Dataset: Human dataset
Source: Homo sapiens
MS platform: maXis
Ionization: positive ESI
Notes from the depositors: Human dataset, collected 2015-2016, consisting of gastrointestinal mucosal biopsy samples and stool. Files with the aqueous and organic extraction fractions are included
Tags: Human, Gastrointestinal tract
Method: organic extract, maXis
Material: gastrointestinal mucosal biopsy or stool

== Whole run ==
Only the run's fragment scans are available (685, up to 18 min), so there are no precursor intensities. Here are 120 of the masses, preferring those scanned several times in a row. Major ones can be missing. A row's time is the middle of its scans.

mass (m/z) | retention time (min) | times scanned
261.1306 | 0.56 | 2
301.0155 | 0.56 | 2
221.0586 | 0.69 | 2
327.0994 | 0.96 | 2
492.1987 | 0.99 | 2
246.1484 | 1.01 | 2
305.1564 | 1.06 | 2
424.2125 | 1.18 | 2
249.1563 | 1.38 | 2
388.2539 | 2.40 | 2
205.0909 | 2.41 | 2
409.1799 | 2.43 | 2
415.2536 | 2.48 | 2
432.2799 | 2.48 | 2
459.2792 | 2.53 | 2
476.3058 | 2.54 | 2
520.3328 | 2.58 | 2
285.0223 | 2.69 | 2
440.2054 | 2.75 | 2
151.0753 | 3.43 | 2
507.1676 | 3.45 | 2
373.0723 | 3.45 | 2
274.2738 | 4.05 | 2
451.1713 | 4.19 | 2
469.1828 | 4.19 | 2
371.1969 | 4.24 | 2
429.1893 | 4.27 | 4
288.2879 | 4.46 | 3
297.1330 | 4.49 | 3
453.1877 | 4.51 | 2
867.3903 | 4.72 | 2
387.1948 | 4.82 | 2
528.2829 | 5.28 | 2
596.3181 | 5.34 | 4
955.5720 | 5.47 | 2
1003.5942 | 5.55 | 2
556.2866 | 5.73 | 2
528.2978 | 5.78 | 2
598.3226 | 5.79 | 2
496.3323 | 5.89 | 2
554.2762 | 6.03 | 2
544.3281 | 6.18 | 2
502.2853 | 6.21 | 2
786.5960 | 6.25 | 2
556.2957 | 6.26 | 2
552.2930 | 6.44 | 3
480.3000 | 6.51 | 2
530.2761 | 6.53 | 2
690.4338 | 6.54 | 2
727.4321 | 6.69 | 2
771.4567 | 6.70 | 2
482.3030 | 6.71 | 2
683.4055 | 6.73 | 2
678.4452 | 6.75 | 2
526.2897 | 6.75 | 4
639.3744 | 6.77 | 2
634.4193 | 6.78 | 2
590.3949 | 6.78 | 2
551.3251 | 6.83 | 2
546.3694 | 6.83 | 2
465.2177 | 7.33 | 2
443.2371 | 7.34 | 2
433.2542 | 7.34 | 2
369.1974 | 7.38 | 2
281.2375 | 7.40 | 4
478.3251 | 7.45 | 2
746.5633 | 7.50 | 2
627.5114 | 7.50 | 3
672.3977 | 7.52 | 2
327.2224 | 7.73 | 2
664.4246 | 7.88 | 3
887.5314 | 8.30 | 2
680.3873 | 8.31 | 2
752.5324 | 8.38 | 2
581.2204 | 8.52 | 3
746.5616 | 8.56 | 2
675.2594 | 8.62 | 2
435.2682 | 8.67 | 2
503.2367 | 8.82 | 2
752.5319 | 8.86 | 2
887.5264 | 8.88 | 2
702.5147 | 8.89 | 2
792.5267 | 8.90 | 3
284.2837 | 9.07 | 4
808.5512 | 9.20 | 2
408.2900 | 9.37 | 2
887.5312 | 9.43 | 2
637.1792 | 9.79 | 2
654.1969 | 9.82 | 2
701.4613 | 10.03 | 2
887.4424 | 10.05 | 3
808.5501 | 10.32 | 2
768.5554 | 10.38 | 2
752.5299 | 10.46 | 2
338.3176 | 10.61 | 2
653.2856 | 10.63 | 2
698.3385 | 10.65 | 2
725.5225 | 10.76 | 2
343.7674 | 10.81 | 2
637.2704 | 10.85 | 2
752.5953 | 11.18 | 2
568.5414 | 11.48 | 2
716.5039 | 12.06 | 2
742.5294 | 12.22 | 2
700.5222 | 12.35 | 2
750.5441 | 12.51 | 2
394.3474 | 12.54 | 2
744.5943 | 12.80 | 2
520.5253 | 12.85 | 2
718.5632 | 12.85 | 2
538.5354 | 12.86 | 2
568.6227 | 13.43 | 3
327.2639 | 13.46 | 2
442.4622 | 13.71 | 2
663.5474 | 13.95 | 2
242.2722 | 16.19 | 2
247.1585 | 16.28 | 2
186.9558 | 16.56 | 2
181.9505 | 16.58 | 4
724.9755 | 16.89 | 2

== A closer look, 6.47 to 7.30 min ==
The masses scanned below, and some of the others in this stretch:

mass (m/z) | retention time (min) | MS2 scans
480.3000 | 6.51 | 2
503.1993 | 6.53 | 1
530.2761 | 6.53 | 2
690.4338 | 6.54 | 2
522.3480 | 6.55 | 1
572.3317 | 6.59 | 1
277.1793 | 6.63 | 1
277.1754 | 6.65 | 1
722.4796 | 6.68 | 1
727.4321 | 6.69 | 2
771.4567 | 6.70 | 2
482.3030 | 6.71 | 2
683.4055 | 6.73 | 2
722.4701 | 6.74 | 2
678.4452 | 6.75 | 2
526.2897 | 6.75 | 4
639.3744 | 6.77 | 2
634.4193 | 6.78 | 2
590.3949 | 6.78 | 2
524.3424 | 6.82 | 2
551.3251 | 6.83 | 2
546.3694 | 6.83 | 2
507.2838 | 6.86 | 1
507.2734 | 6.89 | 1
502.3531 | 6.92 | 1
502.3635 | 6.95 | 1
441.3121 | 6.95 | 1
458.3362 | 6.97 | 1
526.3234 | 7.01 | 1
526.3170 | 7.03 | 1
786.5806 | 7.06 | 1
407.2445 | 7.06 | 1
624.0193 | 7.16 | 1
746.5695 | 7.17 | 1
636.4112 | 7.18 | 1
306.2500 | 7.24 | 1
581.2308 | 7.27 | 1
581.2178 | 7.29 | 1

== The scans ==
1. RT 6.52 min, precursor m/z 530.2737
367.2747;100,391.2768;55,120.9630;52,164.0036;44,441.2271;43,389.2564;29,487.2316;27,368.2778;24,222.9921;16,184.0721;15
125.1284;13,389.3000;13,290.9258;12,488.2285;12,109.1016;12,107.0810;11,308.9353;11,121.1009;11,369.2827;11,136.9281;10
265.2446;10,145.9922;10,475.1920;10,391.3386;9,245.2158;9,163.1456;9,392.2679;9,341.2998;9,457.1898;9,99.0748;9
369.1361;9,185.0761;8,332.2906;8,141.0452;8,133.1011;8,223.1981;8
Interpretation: Mass differences fit C3H6 to 488.2285, C2H8NO4P to 389.2564. Low-mass fragments fit 133.1011 C10H13+, 121.1009 C9H13+, 109.1016 C8H13+. No formula scored well. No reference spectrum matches.

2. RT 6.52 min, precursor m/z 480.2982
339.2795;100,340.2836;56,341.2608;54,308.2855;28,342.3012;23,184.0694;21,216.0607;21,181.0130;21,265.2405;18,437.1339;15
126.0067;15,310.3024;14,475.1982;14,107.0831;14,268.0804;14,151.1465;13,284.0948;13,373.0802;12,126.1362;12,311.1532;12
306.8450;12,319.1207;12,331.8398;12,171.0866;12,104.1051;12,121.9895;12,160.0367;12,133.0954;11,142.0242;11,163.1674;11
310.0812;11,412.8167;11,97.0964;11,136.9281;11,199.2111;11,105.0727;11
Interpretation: Mass differences fit C2H8NO4P to 339.2795. No formula scored well. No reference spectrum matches.

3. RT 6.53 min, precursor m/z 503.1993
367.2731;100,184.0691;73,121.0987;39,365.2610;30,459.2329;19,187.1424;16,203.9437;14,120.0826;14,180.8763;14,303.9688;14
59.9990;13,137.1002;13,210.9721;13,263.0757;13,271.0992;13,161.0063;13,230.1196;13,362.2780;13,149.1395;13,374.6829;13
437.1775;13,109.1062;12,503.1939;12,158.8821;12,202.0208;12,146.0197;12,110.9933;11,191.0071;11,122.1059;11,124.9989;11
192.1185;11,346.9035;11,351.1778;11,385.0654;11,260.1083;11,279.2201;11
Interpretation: Low-mass fragments fit 149.1395 C5H17N4O+. No formula scored well. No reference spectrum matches.

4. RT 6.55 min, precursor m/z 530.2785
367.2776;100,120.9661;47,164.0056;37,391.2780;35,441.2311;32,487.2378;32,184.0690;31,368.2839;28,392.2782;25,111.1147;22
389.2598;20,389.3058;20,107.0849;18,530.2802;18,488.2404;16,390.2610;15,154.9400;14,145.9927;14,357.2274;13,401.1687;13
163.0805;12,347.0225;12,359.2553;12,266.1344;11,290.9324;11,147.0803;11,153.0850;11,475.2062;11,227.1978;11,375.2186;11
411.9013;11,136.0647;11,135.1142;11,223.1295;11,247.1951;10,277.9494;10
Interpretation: Mass differences fit C2H8NO4P to 389.2598. Low-mass fragments fit 107.0849 C8H11+. No formula scored well. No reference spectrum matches.

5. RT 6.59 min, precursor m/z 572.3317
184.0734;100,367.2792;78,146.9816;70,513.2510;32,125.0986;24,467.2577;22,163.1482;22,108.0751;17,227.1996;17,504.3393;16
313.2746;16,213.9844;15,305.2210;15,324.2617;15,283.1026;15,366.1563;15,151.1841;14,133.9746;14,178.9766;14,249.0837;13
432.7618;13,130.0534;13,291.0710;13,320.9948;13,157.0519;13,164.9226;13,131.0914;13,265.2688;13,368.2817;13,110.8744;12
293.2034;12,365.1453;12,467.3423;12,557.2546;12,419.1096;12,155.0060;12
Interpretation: Ion formula probably C27H52NNaO8P+. Another ion of the same compound would help confirm this. Confidence 0.77.
Annotated peaks: 146.9816 C2H5NaO4P+; 163.1482 C12H19+; 227.1996 C14H27O2+; 313.2746 C19H37O3+; 367.2792 C20H40NaO4+

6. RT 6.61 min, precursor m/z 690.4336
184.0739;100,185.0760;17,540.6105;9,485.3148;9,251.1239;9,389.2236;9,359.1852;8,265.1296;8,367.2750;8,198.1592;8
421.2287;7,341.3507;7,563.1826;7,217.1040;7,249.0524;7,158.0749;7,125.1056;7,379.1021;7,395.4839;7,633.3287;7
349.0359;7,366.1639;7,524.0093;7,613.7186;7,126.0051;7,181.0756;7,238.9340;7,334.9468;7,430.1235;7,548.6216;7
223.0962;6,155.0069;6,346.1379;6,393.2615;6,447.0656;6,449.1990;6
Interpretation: A weak lead: PS 29:2, C35H64NO10P, [M+H]+. Confidence 0.58.
Annotated peaks: 223.0962 C12H15O4+; 359.1852 C21H27O5+; 366.1639 C15H29NO7P+; 393.2615 C23H37O5+

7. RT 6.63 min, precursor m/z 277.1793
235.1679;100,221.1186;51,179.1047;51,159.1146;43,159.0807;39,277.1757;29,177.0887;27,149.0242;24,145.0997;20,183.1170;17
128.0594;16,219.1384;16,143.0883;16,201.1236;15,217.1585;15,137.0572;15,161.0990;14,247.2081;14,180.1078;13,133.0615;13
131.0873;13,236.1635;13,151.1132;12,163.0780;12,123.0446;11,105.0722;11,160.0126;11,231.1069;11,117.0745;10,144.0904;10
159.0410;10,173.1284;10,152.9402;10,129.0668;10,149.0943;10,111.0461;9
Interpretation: The ion is C17H25O3+.

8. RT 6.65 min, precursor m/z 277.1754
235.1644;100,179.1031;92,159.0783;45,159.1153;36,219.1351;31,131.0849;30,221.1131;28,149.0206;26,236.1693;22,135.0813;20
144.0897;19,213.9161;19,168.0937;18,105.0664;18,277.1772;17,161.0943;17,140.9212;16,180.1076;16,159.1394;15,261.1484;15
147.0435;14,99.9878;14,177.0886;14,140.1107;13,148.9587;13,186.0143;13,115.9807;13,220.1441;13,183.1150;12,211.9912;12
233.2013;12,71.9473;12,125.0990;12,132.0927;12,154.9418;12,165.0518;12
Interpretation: Mass differences fit C2H2O to 235.1644, C4H8 to 221.1131. No formula scored well. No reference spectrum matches.

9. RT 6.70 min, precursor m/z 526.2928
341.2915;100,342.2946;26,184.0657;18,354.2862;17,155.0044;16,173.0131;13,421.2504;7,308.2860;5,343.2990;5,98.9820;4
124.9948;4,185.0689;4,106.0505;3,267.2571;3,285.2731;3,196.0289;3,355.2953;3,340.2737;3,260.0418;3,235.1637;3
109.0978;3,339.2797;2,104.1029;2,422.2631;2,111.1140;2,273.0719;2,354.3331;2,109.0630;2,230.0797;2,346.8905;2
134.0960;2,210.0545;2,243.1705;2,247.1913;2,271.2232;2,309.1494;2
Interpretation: Likely the lipid LPE 22:6 (C27H44NO7P, [M+H]+). A better scan would help confirm this. Confidence 0.73.
Annotated peaks: 421.2504 C24H38O4P+

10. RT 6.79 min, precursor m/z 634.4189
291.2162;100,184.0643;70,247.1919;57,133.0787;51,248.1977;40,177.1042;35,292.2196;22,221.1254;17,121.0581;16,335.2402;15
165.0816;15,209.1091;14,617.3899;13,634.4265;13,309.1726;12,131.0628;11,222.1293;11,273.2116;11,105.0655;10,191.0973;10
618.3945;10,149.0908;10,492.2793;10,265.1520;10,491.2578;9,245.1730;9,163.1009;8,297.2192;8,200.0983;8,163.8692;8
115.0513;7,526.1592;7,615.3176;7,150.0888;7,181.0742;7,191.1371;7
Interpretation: Mass differences fit NH3 to 617.3899. Low-mass fragments fit 149.0908 C5H13N2O3+. No formula scored well. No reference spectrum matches.

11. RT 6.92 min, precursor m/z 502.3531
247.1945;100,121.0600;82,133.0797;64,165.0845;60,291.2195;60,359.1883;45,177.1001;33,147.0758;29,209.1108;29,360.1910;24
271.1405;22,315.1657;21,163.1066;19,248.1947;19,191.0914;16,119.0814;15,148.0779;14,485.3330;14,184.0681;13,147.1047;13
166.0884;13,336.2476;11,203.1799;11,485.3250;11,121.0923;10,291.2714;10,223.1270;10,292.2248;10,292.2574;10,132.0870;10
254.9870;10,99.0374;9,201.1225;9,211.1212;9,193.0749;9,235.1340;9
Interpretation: Mass differences fit NH3 to 485.3250. Low-mass fragments fit 163.1066 C6H15N2O3+. No formula scored well. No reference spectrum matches.

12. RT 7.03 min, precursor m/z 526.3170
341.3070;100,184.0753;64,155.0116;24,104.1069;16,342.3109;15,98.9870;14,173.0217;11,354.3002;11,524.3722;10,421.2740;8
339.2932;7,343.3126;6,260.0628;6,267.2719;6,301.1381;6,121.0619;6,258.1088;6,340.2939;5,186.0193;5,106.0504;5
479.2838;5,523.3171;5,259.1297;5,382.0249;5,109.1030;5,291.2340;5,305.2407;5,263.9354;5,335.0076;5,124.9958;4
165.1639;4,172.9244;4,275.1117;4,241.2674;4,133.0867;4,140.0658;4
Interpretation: Likely the lipid LPS 18:0 (C24H48NO9P, [M+H]+). Confidence 0.90.
Annotated peaks: 104.1069 C5H14NO+; 106.0504 C3H8NO3+; 133.0867 C6H13O3+; 165.1639 C12H21+; 184.0753 C12H10NO+; 258.1088 C8H21NO6P+; 259.1297 C9H24O6P+; 301.1381 C11H26O7P+; 341.3070 C21H41O3+; 354.3002 C21H40NO3+

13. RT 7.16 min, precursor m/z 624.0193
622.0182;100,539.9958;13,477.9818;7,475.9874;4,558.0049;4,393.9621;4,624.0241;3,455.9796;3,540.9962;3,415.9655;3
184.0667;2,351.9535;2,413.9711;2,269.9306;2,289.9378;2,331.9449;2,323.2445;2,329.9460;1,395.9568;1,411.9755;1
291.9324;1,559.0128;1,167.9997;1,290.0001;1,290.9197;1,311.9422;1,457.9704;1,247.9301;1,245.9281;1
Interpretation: Reads as inorganic or metal-containing ion. Confidence 0.80.

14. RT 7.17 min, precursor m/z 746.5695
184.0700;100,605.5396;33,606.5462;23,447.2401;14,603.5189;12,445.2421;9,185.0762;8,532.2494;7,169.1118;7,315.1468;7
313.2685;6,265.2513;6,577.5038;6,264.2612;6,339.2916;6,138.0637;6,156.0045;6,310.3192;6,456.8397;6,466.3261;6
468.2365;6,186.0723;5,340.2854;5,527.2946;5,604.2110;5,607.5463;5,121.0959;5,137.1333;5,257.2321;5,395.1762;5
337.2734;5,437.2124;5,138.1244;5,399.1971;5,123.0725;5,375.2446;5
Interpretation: The ion is C41H81NO8P+.

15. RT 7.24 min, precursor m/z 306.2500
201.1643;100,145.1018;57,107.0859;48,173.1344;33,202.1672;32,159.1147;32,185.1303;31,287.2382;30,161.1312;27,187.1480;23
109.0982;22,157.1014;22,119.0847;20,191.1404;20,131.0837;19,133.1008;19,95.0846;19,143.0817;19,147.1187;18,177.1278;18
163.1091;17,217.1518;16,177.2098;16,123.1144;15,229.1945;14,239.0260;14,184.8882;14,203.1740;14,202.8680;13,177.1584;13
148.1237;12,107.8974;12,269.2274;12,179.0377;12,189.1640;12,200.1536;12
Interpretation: No formula scored well. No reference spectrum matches.

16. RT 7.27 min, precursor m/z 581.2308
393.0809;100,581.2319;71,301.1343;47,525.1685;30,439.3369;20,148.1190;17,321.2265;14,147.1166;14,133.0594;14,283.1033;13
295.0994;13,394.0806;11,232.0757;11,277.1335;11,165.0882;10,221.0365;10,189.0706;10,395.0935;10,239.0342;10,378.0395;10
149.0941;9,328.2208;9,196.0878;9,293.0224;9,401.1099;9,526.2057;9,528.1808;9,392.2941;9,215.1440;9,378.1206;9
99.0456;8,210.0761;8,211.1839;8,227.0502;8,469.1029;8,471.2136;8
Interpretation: Mass differences fit C4H8 to 525.1685. Low-mass fragments fit 147.1166 C11H15+. No formula scored well. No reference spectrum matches.

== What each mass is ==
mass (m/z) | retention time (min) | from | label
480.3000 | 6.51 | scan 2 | unlabelled
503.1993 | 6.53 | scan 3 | unlabelled
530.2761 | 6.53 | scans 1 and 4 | unlabelled
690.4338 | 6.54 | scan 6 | tentatively PS 29:2, C35H64NO10P [M+H]+
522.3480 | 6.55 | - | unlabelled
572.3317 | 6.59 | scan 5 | tentatively C27H52NNaO8P+
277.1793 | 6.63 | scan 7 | probably C17H25O3+
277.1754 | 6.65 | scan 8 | unlabelled
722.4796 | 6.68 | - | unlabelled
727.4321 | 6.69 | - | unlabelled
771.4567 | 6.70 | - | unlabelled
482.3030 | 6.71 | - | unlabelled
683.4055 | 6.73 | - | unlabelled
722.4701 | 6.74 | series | probably an ethoxylated polymer, one of a series 44.026 Da apart in neutral mass
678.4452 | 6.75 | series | probably an ethoxylated polymer, one of a series 44.026 Da apart in neutral mass
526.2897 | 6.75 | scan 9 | likely LPE 22:6, C27H44NO7P [M+H]+
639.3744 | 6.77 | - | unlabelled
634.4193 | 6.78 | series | probably an ethoxylated polymer, one of a series 44.026 Da apart in neutral mass
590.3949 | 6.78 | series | probably an ethoxylated polymer, one of a series 44.026 Da apart in neutral mass
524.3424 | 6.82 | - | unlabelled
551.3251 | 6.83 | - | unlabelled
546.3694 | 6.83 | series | probably an ethoxylated polymer, one of a series 44.026 Da apart in neutral mass
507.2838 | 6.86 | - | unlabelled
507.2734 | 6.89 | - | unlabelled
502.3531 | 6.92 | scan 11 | unlabelled
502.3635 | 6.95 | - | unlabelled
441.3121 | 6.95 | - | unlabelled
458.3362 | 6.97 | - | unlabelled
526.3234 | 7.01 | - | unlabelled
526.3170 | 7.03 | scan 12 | likely LPS 18:0, C24H48NO9P [M+H]+
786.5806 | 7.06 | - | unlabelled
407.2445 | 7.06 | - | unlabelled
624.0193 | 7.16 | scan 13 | probably an inorganic or metal-containing ion
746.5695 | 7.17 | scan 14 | probably C41H81NO8P+
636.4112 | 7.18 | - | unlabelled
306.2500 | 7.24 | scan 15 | unlabelled
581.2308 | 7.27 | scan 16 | unlabelled
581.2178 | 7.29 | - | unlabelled